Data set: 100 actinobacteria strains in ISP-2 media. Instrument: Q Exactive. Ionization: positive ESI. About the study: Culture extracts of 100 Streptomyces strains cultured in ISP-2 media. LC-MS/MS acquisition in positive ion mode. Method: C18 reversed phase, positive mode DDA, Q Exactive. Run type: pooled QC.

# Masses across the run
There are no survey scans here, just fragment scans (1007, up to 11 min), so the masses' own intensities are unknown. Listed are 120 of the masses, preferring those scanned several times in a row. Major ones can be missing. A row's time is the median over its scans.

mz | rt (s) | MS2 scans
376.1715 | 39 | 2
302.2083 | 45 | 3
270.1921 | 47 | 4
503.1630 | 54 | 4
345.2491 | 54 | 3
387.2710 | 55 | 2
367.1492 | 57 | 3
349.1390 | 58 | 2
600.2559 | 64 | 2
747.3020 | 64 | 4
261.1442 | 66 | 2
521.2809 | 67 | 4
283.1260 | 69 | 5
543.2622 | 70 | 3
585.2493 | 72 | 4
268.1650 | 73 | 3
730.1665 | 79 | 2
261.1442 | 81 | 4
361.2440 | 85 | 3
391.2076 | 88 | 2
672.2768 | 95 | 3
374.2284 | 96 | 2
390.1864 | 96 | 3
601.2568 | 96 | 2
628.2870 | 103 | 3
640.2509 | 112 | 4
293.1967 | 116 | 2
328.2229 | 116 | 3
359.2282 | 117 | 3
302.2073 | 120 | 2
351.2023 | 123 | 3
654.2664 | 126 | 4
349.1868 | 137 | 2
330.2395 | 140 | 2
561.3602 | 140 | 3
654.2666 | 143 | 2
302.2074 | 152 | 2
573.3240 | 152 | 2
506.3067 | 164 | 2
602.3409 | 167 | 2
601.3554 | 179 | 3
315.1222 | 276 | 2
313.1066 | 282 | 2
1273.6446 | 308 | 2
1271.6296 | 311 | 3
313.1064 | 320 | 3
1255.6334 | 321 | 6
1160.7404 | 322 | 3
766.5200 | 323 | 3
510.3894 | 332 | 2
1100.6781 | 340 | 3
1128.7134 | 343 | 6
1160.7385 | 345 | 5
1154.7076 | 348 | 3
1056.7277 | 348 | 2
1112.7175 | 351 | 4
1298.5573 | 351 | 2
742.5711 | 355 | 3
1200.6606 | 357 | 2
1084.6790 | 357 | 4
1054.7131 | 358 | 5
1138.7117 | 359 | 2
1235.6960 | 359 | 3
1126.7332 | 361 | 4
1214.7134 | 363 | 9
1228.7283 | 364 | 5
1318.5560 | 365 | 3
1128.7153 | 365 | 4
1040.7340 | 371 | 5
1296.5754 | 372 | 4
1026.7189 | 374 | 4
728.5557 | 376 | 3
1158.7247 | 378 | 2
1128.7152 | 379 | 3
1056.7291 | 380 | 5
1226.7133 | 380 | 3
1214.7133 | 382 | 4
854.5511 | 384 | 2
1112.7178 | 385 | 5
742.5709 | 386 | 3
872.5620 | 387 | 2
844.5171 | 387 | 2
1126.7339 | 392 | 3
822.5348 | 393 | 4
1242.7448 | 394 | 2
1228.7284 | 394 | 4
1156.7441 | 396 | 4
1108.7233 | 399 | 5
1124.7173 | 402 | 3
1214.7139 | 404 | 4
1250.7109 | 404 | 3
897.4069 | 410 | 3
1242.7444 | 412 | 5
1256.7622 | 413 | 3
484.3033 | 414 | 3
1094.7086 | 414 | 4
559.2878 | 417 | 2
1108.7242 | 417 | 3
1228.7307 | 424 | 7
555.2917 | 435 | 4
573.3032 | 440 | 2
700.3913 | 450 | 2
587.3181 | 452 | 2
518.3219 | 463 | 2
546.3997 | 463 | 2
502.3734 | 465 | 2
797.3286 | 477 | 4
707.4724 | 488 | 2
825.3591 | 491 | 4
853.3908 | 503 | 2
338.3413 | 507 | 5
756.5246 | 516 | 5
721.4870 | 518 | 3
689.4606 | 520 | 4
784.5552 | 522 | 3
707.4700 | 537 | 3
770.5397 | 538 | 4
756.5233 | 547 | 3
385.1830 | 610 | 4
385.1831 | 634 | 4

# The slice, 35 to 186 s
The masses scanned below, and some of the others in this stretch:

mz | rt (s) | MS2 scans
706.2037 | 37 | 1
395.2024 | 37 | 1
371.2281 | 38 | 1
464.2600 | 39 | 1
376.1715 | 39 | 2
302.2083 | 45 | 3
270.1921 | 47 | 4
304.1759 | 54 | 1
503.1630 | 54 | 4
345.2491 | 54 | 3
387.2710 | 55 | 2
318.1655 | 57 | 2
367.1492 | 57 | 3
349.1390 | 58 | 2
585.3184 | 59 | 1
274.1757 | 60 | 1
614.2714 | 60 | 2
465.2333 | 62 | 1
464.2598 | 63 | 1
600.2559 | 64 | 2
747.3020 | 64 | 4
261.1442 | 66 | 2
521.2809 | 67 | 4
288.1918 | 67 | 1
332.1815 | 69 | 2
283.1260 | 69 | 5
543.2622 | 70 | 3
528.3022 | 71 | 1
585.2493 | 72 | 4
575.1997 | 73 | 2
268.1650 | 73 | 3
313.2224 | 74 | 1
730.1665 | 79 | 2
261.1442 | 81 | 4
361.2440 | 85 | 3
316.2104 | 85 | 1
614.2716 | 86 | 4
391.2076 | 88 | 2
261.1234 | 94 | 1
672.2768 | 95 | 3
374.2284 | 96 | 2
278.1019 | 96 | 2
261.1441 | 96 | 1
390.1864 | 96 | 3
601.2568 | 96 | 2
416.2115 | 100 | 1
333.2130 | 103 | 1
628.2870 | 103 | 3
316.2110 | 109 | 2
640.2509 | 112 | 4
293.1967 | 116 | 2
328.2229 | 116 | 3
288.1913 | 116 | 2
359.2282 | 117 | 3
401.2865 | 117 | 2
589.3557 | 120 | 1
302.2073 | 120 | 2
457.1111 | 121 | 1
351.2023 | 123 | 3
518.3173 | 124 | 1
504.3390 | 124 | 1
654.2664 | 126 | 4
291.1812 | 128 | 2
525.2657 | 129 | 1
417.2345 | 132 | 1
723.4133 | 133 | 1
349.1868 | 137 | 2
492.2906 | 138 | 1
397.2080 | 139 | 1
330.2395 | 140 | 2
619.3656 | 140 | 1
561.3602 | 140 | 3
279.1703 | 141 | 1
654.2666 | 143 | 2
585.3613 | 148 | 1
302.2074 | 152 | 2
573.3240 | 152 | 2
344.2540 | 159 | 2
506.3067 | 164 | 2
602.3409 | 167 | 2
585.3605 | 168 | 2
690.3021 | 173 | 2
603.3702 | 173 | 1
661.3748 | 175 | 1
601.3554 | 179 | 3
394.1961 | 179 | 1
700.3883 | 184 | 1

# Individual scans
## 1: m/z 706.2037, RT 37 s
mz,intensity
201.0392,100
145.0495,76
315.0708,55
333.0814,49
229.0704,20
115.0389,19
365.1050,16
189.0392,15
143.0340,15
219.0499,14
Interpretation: Fragments with one fitting formula: 145.0495 C6H9O4+, 143.0340 C6H7O4+, 115.0389 C5H7O3+.

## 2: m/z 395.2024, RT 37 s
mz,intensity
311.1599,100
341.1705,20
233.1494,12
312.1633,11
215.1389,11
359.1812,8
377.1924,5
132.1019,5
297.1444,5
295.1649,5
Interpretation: Likely formula C16H30N2O9 ([M+H]+, ion C16H31N2O9+).
Annotated peaks:
  132.1019: C6H14NO2+
  215.1389: C10H19N2O3+ (C6H12O6 lost)
  233.1494: C10H21N2O4+ (C6H10O5 lost)
  295.1649: C15H23N2O4+
  297.1444: C14H21N2O5+
  311.1599: C15H23N2O5+
  341.1705: C16H25N2O6+ (3 H2O lost)
  359.1812: C16H27N2O7+ (2 H2O lost)
  377.1924: C16H29N2O8+ (H2O lost)

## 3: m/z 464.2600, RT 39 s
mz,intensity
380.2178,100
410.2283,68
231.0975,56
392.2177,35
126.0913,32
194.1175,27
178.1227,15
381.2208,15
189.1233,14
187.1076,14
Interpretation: Precursor loses 3 H2O to 410.2283. Fragments with one fitting formula: 126.0913 C7H12NO+.

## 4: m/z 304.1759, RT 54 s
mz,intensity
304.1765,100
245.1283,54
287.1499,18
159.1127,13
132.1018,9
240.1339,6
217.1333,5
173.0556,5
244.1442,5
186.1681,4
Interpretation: [M+H]+ of C15H21N5O2; a weak lead is N=C(N)NCCCC1NC(=O)C(Cc2ccccc2)NC1=O or something close to it.
Annotated peaks:
  132.1018: C6H14NO2+ (C9H8N4 lost)
  159.1127: C7H15N2O2+ (C8H7N3 lost)
  217.1333: C13H17N2O+ (C2H5N3O lost)
  244.1442: C14H18N3O+ (CH4N2O lost)
  245.1283: C14H17N2O2+ (CH5N3 lost)
  287.1499: C15H19N4O2+ (NH3 lost)
  304.1765: C15H22N5O2+ (precursor)

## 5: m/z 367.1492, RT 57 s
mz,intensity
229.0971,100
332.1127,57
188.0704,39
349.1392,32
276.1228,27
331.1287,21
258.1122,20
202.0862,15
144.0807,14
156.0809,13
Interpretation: Likely 1-beta-D-Glucopyranosyl-L-tryptophan, NC(Cc1cn(C2OC(CO)C(O)C(O)C2O)c2ccccc12)C(=O)O or a close isomer (C17H22N2O7, [M+H]+).
Annotated peaks:
  144.0807: C10H10N+
  156.0809: C11H10N+
  188.0704: C11H10NO2+ (C6H13NO5 lost)
  202.0862: C12H12NO2+ (C5H11NO5 lost)
  229.0971: C13H13N2O2+ (C4H10O5 lost)
  258.1122: C15H16NO3+ (C2H7NO4 lost)
  276.1228: C15H18NO4+ (C2H5NO3 lost)
  331.1287: C17H19N2O5+ (2 H2O lost)
  332.1127: C17H18NO6+ (H2O + NH3 lost)
  349.1392: C17H21N2O6+ (H2O lost)

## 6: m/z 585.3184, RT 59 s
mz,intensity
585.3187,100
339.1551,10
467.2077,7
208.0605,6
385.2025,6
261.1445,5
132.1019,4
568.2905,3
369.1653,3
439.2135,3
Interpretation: Precursor loses NH3 to 568.2905. Fragments with one fitting formula: 132.1019 C6H14NO2+.

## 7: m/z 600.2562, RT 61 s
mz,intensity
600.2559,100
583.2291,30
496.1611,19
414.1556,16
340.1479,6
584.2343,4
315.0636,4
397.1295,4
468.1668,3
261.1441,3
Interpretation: Precursor loses NH3 to 583.2291. Ranked ion formulas (unconfirmed): C30H38N3O10+ 0.24.

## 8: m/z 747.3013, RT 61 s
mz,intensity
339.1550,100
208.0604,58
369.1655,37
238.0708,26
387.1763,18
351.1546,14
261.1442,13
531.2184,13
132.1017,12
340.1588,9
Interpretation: Fragments with one fitting formula: 132.1017 C6H14NO2+.

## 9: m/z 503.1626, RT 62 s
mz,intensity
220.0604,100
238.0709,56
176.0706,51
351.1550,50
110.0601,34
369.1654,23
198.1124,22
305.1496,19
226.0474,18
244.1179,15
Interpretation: Likely formula C17H31N2O13P ([M+H]+, ion C17H32N2O13P+).
Structure candidates for C17H31N2O13P [M+H]+, most likely first:
  8% CC(C)CC(NC(=O)CCC(NCC(=O)C(O)C(O)C(O)COP(=O)(O)O)C(=O)O)C(=O)O (in silico)
  4% CCC(C)C(NC(=O)CCC(NCC(=O)C(O)C(O)C(O)COP(=O)(O)O)C(=O)O)C(=O)O (in silico)
  88% none of these
Annotated peaks:
  110.0601: C6H8NO+
  176.0706: C10H10NO2+
  198.1124: C10H16NO3+
  220.0604: C11H10NO4+
  226.0474: C6H13NO6P+
  238.0709: C11H12NO5+
  244.1179: C11H18NO5+
  305.1496: C16H21N2O4+
  351.1550: C15H28O7P+ (C2H4N2O6 lost)
  369.1654: C15H30O8P+ (C2H2N2O5 lost)

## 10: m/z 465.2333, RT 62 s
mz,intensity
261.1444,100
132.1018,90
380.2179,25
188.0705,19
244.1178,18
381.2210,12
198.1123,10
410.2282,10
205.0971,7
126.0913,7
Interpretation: Fragments with one fitting formula: 132.1018 C6H14NO2+, 126.0913 C7H12NO+. Ranked ion formulas (unconfirmed): C22H33N4O7+ 0.08.

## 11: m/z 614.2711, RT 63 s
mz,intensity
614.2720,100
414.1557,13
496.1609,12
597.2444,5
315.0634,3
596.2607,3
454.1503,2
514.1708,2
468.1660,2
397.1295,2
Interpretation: Precursor loses NH3 to 597.2444, H2O to 596.2607. Ranked ion formulas (unconfirmed): C31H40N3O10+ 0.56. Under C31H40N3O10+: peaks explained: 597.2444 C31H37N2O10+, 596.2607 C31H38N3O9+, 514.1708 C26H28NO10+, 496.1609 C26H26NO9+, 468.1660 C25H26NO8+, 454.1503 C24H24NO8+, 414.1557 C22H24NO7+, 397.1295 C22H21O7+.

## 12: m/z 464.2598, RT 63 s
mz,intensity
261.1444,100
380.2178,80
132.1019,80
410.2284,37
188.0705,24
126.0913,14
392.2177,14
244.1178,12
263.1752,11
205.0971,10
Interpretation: Likely formula C20H37N3O9 ([M+H]+, ion C20H38N3O9+). This scan alone may not settle the call.
Annotated peaks:
  126.0913: C7H12NO+
  132.1019: C6H14NO2+
  188.0705: C11H10NO2+
  205.0971: C11H13N2O2+
  244.1178: C11H18NO5+
  261.1444: C11H21N2O5+
  380.2178: C19H30N3O5+
  392.2177: C20H30N3O5+
  410.2284: C20H32N3O6+ (3 H2O lost)

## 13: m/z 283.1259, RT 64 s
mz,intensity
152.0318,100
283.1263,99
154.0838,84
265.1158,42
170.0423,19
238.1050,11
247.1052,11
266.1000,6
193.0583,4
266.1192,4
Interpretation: [M+Na]+ of C11H20N2O5; a weak lead is gamma-Glutamylleucine, CC(C)CC(NC(=O)CCC(N)C(=O)O)C(=O)O or something close to it.
Structure candidates for C11H20N2O5 [M+Na]+, most likely first:
  15% gamma-Glutamylleucine, CC(C)CC(NC(=O)CCC(N)C(=O)O)C(=O)O
  5% gamma-Glu-Ile, CCC(C)C(NC(=O)CCC(N)C(=O)O)C(=O)O
  80% none of these
Annotated peaks:
  152.0318: C5H7NNaO3+ (C6H13NO2 lost)
  154.0838: C6H13NNaO2+ (C5H7NO3 lost)
  170.0423: C5H9NNaO4+ (C6H11NO lost)
  238.1050: C10H17NNaO4+ (CH3NO lost)
  265.1158: C11H18N2NaO4+ (H2O lost)
  266.1000: C11H17NNaO5+ (NH3 lost)
  283.1263: C11H20N2NaO5+ (precursor)

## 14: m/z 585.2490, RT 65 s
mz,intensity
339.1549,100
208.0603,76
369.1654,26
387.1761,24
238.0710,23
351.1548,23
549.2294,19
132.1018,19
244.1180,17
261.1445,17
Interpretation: Likely formula C23H40N2O15 ([M+H]+, ion C23H41N2O15+).
Annotated peaks:
  132.1018: C6H14NO2+
  208.0603: C10H10NO4+
  238.0710: C11H12NO5+
  244.1180: C11H18NO5+
  261.1445: C11H21N2O5+
  387.1761: C17H27N2O8+ (C6H14O7 lost)
  549.2294: C23H37N2O13+ (2 H2O lost)

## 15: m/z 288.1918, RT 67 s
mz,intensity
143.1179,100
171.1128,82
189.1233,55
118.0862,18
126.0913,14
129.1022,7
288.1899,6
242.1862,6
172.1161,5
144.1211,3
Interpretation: Best ion formula, uncertain: C13H26N3O4+. The call may need more than this one scan.
Structure candidates for C13H25N3O4 [M+H]+, most likely first:
  14% CC(=O)NC(CCCCN)C(=O)NC(C(=O)O)C(C)C (in silico)
  86% none of these
Annotated peaks:
  118.0862: C5H12NO2+ (C8H14N2O2 lost)
  126.0913: C7H12NO+ (C6H14N2O3 lost)
  129.1022: C6H13N2O+ (C7H13NO3 lost)
  143.1179: C7H15N2O+ (C6H11NO3 lost)
  171.1128: C8H15N2O2+ (C5H11NO2 lost)
  189.1233: C8H17N2O3+ (C5H9NO lost)
  242.1862: C12H24N3O2+ (CH2O2 lost)
  288.1899: C13H26N3O4+ (precursor)

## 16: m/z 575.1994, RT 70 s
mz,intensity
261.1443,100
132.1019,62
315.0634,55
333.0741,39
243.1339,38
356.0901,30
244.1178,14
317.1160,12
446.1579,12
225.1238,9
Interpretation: Precursor loses C5H7NO3 to 446.1579. Fragments with one fitting formula: 132.1019 C6H14NO2+. Ranked ion formulas (unconfirmed): C29H32N2NaO9+ 0.14.

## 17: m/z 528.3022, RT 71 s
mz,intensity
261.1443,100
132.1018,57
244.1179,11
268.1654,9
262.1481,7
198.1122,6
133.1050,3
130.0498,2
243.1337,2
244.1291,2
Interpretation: Best ion formula, uncertain: C24H42N5O8+.
Annotated peaks:
  132.1018: C6H14NO2+
  198.1122: C10H16NO3+
  244.1179: C11H18NO5+
  261.1443: C11H21N2O5+
  268.1654: C13H22N3O3+

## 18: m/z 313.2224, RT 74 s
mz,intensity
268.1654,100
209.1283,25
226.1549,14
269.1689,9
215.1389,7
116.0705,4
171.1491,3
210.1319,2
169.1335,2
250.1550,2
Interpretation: Precursor loses C2H7N to 268.1654. Ranked ion formulas (unconfirmed): C15H29N4O3+ 0.19.

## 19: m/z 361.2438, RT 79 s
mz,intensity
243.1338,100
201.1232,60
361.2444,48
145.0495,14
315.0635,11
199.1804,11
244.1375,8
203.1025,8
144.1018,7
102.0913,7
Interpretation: Likely CC(=O)N(O)CCCCCNC(=O)CCC(=O)N(O)CCCCCN (C16H32N4O5, [M+H]+).
Structure candidates for C16H32N4O5 [M+H]+, most likely first:
  73% CC(=O)N(O)CCCCCNC(=O)CCC(=O)N(O)CCCCCN
  27% none of these
Annotated peaks:
  102.0913: C5H12NO+
  144.1018: C7H14NO2+
  145.0495: C6H9O4+
  199.1804: C11H23N2O+ (C5H10N2O4 lost)
  201.1232: C9H17N2O3+ (C7H16N2O2 lost)
  203.1025: C8H15N2O4+ (C8H18N2O lost)
  243.1338: C11H19N2O4+ (C5H14N2O lost)
  361.2444: C16H33N4O5+ (precursor)

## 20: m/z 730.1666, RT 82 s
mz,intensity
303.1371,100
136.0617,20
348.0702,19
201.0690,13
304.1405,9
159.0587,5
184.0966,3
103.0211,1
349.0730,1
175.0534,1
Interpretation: Likely 3'-dephospho-acetyl-coenzyme A, CC(=O)SCCNC(=O)CCNC(=O)C(O)C(C)(C)COP(=O)(O)OP(=O)(O)OCC1OC(n2cnc3c(N)ncnc32)C(O)C1O (C23H37N7O14P2S, [M+H]+).
Structure candidates for C23H37N7O14P2S [M+H]+, most likely first:
  72% 3'-dephospho-acetyl-coenzyme A, CC(=O)SCCNC(=O)CCNC(=O)C(O)C(C)(C)COP(=O)(O)OP(=O)(O)OCC1OC(n2cnc3c(N)ncnc32)C(O)C1O
  28% none of these
Annotated peaks:
  136.0617: C5H6N5+ protonated adenine
  159.0587: C6H11N2OS+

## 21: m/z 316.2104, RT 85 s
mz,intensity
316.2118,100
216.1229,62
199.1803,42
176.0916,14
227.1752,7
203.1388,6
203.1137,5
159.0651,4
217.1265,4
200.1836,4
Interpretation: Best ion formula, uncertain: C16H30NO5+.
Structure candidates for C16H29NO5 [M+H]+, most likely first:
  20% COC(=O)CCC(=O)OCCN1C(C)(C)CC(O)CC1(C)C
  8% C=C(CC(=O)OC)OOCCN1C(C)(C)CC(O)CC1(C)C
  72% none of these
Annotated peaks:
  159.0651: C7H11O4+ (C9H19NO lost)
  176.0916: C7H14NO4+ (C9H16O lost)
  216.1229: C10H18NO4+ (C6H12O lost)
  316.2118: C16H30NO5+ (precursor)

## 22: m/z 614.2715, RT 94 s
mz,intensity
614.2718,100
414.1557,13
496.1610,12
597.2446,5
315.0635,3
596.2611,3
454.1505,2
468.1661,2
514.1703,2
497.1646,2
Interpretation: Precursor loses NH3 to 597.2446, H2O to 596.2611. Ranked ion formulas (unconfirmed): C31H40N3O10+ 0.21.

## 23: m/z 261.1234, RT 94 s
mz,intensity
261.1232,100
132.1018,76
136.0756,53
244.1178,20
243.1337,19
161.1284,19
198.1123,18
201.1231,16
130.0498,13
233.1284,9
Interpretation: Composition C14H17N2O3+; not identified further.

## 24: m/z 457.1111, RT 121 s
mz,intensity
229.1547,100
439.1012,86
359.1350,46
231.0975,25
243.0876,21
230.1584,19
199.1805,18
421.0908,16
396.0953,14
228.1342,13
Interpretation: Likely formula C17H21N4O9P ([M+H]+, ion C17H22N4O9P+).
Structure candidates for C17H21N4O9P [M+H]+, most likely first:
  36% flavin mononucleotide, Cc1cc2nc3c(O)nc(=O)nc-3n(CC(O)C(O)C(O)COP(=O)(O)O)c2cc1C
  5% Cc1cc2nc3c(=O)[nH]c(=O)nc-3n(CC(O)C(OP(=O)(O)O)C(O)CO)c2cc1C
  5% Cc1ccc2c(nc3c(=O)[nH]c(=O)nc-3n2CC(O)C(O)C(O)COP(=O)(O)O)c1C
  54% none of these
Annotated peaks:
  228.1342: C10H18N3O3+
  231.0975: C9H15N2O5+
  243.0876: C12H11N4O2+
  359.1350: C17H19N4O5+ (H3PO4 lost)
  396.0953: C16H19N3O7P+ (CH3NO2 lost)
  421.0908: C17H18N4O7P+ (2 H2O lost)
  439.1012: C17H20N4O8P+ (H2O lost)

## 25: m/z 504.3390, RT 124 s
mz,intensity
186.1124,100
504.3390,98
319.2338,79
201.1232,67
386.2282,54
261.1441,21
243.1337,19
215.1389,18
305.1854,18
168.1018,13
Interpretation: Unassigned.

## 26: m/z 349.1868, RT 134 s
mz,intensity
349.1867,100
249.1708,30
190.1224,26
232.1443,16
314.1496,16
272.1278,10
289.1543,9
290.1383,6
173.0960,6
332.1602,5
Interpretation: Likely formula C17H24N4O4 ([M+H]+, ion C17H25N4O4+).
Annotated peaks:
  173.0960: C12H13O+ (C5H12N4O3 lost)
  190.1224: C12H16NO+ (C5H9N3O3 lost)
  232.1443: C13H18N3O+ (C4H7NO3 lost)
  249.1708: C13H21N4O+ (C4H4O3 lost)
  272.1278: C16H18NO3+ (CH7N3O lost)
  289.1543: C16H21N2O3+ (CH4N2O lost)
  290.1383: C16H20NO4+ (CH5N3 lost)
  314.1496: C17H20N3O3+ (H2O + NH3 lost)
  332.1602: C17H22N3O4+ (NH3 lost)
  349.1867: C17H25N4O4+ (precursor)

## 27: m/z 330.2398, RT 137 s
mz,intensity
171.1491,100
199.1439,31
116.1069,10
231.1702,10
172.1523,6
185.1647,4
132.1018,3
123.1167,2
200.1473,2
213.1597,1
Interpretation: Likely formula C16H31N3O4 ([M+H]+, ion C16H32N3O4+).
Structure candidates for C16H31N3O4 [M+H]+, most likely first:
  25% Val-Val-Ile, CCC(C)C(NC(=O)C(NC(=O)C(N)C(C)C)C(C)C)C(=O)O
  16% Val-Val-Leu, CC(C)CC(NC(=O)C(NC(=O)C(N)C(C)C)C(C)C)C(=O)O
  59% none of these
Annotated peaks:
  116.1069: C6H14NO+
  171.1491: C9H19N2O+ (C7H13NO3 lost)
  185.1647: C10H21N2O+ (C6H11NO3 lost)
  199.1439: C10H19N2O2+ (C6H13NO2 lost)
  231.1702: C11H23N2O3+ (C5H9NO lost)

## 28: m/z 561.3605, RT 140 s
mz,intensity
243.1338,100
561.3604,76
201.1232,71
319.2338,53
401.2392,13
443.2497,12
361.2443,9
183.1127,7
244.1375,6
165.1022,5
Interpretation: deferoxamine, C25H48N6O8, [M+H]+, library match (level 2). SMILES O=C(C)N(O)CCCCCNC(=O)CCC(=O)N(O)CCCCCNC(=O)CCC(=O)N(O)CCCCCN.
Annotated peaks:
  165.1022: C9H13N2O+
  183.1127: C9H15N2O2+
  201.1232: C9H17N2O3+
  243.1338: C11H19N2O4+
  319.2338: C14H31N4O4+
  361.2443: C16H33N4O5+
  401.2392: C18H33N4O6+ (C7H16N2O2 lost)
  443.2497: C20H35N4O7+ (C5H14N2O lost)
  561.3604: C25H49N6O8+ (precursor)

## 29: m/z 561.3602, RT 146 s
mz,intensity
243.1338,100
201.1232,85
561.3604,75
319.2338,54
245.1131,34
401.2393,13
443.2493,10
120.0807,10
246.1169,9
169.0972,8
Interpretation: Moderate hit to deferoxamine, CC(=O)N(O)CCCCCNC(=O)CCC(=O)N(O)CCCCCNC(=O)CCC(=O)N(O)CCCCCN; C25H48N6O8 as [M+H]+. The formula is firmer than the structure.
Annotated peaks:
  201.1232: C9H17N2O3+
  243.1338: C11H19N2O4+
  319.2338: C14H31N4O4+
  401.2393: C18H33N4O6+ (C7H16N2O2 lost)
  443.2493: C20H35N4O7+ (C5H14N2O lost)
  561.3604: C25H49N6O8+ (precursor)

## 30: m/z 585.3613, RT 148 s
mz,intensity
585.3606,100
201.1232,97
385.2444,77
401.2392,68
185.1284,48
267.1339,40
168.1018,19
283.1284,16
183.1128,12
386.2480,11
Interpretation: Formula C27H48N6O8, ion [M+H]+. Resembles dehydroxynocardamine (O=C1CCC(=O)NCCCCCN(O)C(=O)CCC(=O)NCCCCCN(O)C(=O)CCC(=O)NCCCCCN1) but not peak for peak; possibly an isomer.
Annotated peaks:
  168.1018: C9H14NO2+
  183.1128: C9H15N2O2+
  185.1284: C9H17N2O2+
  201.1232: C9H17N2O3+
  267.1339: C13H19N2O4+
  283.1284: C13H19N2O5+
  385.2444: C18H33N4O5+
  401.2392: C18H33N4O6+ (C9H16N2O2 lost)
  585.3606: C27H49N6O8+ (precursor)

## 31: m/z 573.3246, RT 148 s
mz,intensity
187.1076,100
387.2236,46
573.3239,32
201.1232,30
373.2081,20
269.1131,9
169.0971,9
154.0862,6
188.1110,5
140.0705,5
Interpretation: [M+H]+ of 1,11,21-trihydroxy-1,6,11,16,21,26-hexazacyclohentriacontane-2,5,12,15,22,25-hexone (C25H44N6O9); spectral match. O=C1CCC(=O)N(O)CCCCCNC(=O)CCC(=O)N(O)CCCCNC(=O)CCC(=O)N(O)CCCCN1.
Annotated peaks:
  140.0705: C7H10NO2+
  154.0862: C8H12NO2+
  169.0971: C8H13N2O2+
  187.1076: C8H15N2O3+
  201.1232: C9H17N2O3+
  269.1131: C12H17N2O5+
  373.2081: C16H29N4O6+
  387.2236: C17H31N4O6+ (C8H14N2O3 lost)
  573.3239: C25H45N6O9+ (precursor)

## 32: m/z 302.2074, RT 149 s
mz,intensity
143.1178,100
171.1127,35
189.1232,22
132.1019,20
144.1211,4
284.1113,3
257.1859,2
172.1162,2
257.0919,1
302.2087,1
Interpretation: Likely formula C14H27N3O4 ([M+H]+, ion C14H28N3O4+).
Structure candidates for C14H27N3O4 [M+H]+, most likely first:
  7% Gly-Leu-Leu, CC(C)CC(NC(=O)C(CC(C)C)NC(=O)CN)C(=O)O
  6% Gly-Leu-Ile, CCC(C)C(NC(=O)C(CC(C)C)NC(=O)CN)C(=O)O
  5% CC(C)CC(N)C(=O)NCC(=O)NC(CC(C)C)C(=O)O
  82% none of these
Annotated peaks:
  132.1019: C6H14NO2+ (C8H14N2O2 lost)
  143.1178: C7H15N2O+ (C7H13NO3 lost)
  171.1127: C8H15N2O2+ (C6H13NO2 lost)
  189.1232: C8H17N2O3+ (C6H11NO lost)
  302.2087: C14H28N3O4+ (precursor)

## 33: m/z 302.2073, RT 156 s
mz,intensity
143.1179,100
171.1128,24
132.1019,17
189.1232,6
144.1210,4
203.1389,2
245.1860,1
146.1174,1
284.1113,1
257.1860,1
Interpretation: Likely formula C14H27N3O4 ([M+H]+, ion C14H28N3O4+). Likely class: Polypeptides.
Structure candidates for C14H27N3O4 [M+H]+, most likely first:
  12% Val-Ala-Ile, CCC(C)C(NC(=O)C(C)NC(=O)C(N)C(C)C)C(=O)O
  9% Val-Ala-Leu, CC(C)CC(NC(=O)C(C)NC(=O)C(N)C(C)C)C(=O)O
  79% none of these
Annotated peaks:
  132.1019: C6H14NO2+ (C8H14N2O2 lost)
  143.1179: C7H15N2O+ (C7H13NO3 lost)
  171.1128: C8H15N2O2+ (C6H13NO2 lost)
  189.1232: C8H17N2O3+ (C6H11NO lost)

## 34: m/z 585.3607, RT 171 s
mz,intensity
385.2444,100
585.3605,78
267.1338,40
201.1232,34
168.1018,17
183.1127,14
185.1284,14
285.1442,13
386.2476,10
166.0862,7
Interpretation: Level 2: dehydroxynocardamine | C27H48N6O8 | [M+H]+ | O=C1CCC(=O)NCCCCCN(O)C(=O)CCC(=O)NCCCCCN(O)C(=O)CCC(=O)NCCCCCN1.
Annotated peaks:
  166.0862: C9H12NO2+
  168.1018: C9H14NO2+
  183.1127: C9H15N2O2+
  185.1284: C9H17N2O2+
  201.1232: C9H17N2O3+
  267.1338: C13H19N2O4+
  285.1442: C13H21N2O5+
  385.2444: C18H33N4O5+
  585.3605: C27H49N6O8+ (precursor)

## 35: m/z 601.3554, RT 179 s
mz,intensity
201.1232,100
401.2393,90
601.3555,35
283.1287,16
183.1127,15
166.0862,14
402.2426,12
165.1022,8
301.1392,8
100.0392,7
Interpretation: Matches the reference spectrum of deferrioxamine E. Formula C27H48N6O9, ion [M+H]+, structure O=C1CCC(=O)N(O)CCCCCNC(=O)CCC(=O)N(O)CCCCCNC(=O)CCC(=O)N(O)CCCCCN1.
Annotated peaks:
  100.0392: C4H6NO2+
  165.1022: C9H13N2O+
  166.0862: C9H12NO2+
  183.1127: C9H15N2O2+
  201.1232: C9H17N2O3+
  283.1287: C13H19N2O5+
  401.2393: C18H33N4O6+
  601.3555: C27H49N6O9+ (precursor)

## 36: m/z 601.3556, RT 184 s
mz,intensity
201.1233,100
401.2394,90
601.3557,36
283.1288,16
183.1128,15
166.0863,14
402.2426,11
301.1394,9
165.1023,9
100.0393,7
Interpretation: C27H48N6O9, seen as [M+H]+. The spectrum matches deferrioxamine E, O=C1CCC(=O)N(O)CCCCCNC(=O)CCC(=O)N(O)CCCCCNC(=O)CCC(=O)N(O)CCCCCN1 (MSI level 2).
Annotated peaks:
  100.0393: C4H6NO2+
  165.1023: C9H13N2O+
  166.0863: C9H12NO2+
  183.1128: C9H15N2O2+
  201.1233: C9H17N2O3+
  401.2394: C18H33N4O6+
  601.3557: C27H49N6O9+ (precursor)

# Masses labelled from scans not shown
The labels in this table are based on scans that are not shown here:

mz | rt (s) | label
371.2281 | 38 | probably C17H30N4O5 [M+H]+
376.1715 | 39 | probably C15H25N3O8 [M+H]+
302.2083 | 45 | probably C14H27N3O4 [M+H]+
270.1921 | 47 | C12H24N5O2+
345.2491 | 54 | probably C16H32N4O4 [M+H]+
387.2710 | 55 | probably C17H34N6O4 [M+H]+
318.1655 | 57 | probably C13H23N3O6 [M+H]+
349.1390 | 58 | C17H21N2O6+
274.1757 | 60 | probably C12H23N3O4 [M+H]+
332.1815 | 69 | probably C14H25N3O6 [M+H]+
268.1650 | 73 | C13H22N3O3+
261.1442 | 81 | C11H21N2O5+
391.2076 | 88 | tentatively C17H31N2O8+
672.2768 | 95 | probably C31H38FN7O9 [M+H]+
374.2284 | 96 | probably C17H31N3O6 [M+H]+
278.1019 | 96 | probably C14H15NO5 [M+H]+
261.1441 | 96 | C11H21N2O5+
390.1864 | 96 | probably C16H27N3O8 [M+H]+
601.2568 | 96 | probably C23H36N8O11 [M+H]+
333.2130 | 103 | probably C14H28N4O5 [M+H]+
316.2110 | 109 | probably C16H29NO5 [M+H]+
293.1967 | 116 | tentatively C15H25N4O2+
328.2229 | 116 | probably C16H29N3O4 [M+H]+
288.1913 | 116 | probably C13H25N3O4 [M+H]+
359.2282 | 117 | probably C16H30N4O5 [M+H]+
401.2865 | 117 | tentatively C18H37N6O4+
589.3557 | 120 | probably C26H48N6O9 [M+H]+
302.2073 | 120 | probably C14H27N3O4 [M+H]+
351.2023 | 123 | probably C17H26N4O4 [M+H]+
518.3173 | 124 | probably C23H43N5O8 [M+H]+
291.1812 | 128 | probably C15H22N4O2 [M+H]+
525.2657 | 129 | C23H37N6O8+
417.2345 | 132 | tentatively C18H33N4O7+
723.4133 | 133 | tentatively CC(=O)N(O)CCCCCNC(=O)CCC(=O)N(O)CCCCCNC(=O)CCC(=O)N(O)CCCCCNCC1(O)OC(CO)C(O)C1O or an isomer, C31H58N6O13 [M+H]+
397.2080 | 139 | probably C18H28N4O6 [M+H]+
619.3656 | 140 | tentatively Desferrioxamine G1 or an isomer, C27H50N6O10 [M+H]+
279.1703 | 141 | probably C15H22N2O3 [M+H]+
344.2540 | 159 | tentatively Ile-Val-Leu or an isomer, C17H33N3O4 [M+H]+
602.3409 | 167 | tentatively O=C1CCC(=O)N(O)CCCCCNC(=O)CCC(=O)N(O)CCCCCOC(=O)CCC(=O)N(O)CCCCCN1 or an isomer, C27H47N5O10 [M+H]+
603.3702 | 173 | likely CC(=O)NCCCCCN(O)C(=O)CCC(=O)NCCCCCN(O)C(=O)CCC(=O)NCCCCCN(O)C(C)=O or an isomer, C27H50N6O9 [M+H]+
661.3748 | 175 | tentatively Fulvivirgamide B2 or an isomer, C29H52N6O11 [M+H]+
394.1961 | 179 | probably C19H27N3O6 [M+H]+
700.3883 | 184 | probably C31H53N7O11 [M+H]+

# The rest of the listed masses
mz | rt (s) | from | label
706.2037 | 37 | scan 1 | unknown
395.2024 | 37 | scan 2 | probably C16H30N2O9 [M+H]+
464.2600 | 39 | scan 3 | unknown
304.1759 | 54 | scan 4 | tentatively N=C(N)NCCCC1NC(=O)C(Cc2ccccc2)NC1=O or an isomer, C15H21N5O2 [M+H]+
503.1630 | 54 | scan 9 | probably C17H31N2O13P [M+H]+
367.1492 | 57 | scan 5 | likely 1-beta-D-Glucopyranosyl-L-tryptophan or an isomer, C17H22N2O7 [M+H]+
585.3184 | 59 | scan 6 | unknown
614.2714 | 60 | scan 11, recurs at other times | unknown (perhaps background, or a peak's tail)
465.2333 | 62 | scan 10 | unknown
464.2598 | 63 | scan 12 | probably C20H37N3O9 [M+H]+
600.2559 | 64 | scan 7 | unknown
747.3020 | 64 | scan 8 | unknown
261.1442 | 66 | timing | probably [M+H]+ of the molecule that gives 283.1260 (tentatively gamma-Glutamylleucine or an isomer)
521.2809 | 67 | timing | probably [2M+H]+ of the molecule that gives 283.1260 (tentatively gamma-Glutamylleucine or an isomer)
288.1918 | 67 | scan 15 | tentatively C13H26N3O4+
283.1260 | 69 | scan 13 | tentatively gamma-Glutamylleucine or an isomer, C11H20N2O5 [M+Na]+
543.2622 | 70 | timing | probably [2M+Na]+ of the molecule that gives 283.1260 (tentatively gamma-Glutamylleucine or an isomer)
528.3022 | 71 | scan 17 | tentatively C24H42N5O8+
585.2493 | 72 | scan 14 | probably C23H40N2O15 [M+H]+
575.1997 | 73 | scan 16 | unknown
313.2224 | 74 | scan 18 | unknown
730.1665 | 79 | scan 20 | likely 3'-dephospho-acetyl-coenzyme A, C23H37N7O14P2S [M+H]+
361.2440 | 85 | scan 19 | likely CC(=O)N(O)CCCCCNC(=O)CCC(=O)N(O)CCCCCN, C16H32N4O5 [M+H]+
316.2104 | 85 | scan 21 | tentatively C16H30NO5+
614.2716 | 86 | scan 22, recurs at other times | unknown (perhaps background, or a peak's tail)
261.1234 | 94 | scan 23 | probably C14H17N2O3+
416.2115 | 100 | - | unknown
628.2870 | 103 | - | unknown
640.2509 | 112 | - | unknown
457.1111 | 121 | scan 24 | probably C17H21N4O9P [M+H]+
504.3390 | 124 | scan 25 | unknown
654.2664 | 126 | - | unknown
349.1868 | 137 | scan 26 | probably C17H24N4O4 [M+H]+
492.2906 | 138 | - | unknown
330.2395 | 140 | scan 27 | probably C16H31N3O4 [M+H]+
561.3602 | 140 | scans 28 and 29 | putatively deferoxamine, C25H48N6O8 [M+H]+
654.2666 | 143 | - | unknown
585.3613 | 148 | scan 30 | tentatively dehydroxynocardamine or an isomer, C27H48N6O8 [M+H]+
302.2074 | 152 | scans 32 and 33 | probably C14H27N3O4 [M+H]+
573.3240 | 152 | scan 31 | putatively 1,11,21-trihydroxy-1,6,11,16,21,26-hexazacyclohentriacontane-2,5,12,15,22,25-hexone, C25H44N6O9 [M+H]+
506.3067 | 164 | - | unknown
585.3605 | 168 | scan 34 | putatively dehydroxynocardamine, C27H48N6O8 [M+H]+
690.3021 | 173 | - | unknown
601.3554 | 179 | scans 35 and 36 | putatively deferrioxamine E, C27H48N6O9 [M+H]+

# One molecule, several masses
- At 69 s, 4 masses probably come from one molecule, tentatively gamma-Glutamylleucine or an isomer (C11H20N2O5): 283.1260 [M+Na]+, 261.1442 [M+H]+, 521.2809 [2M+H]+ and 543.2622 [2M+Na]+.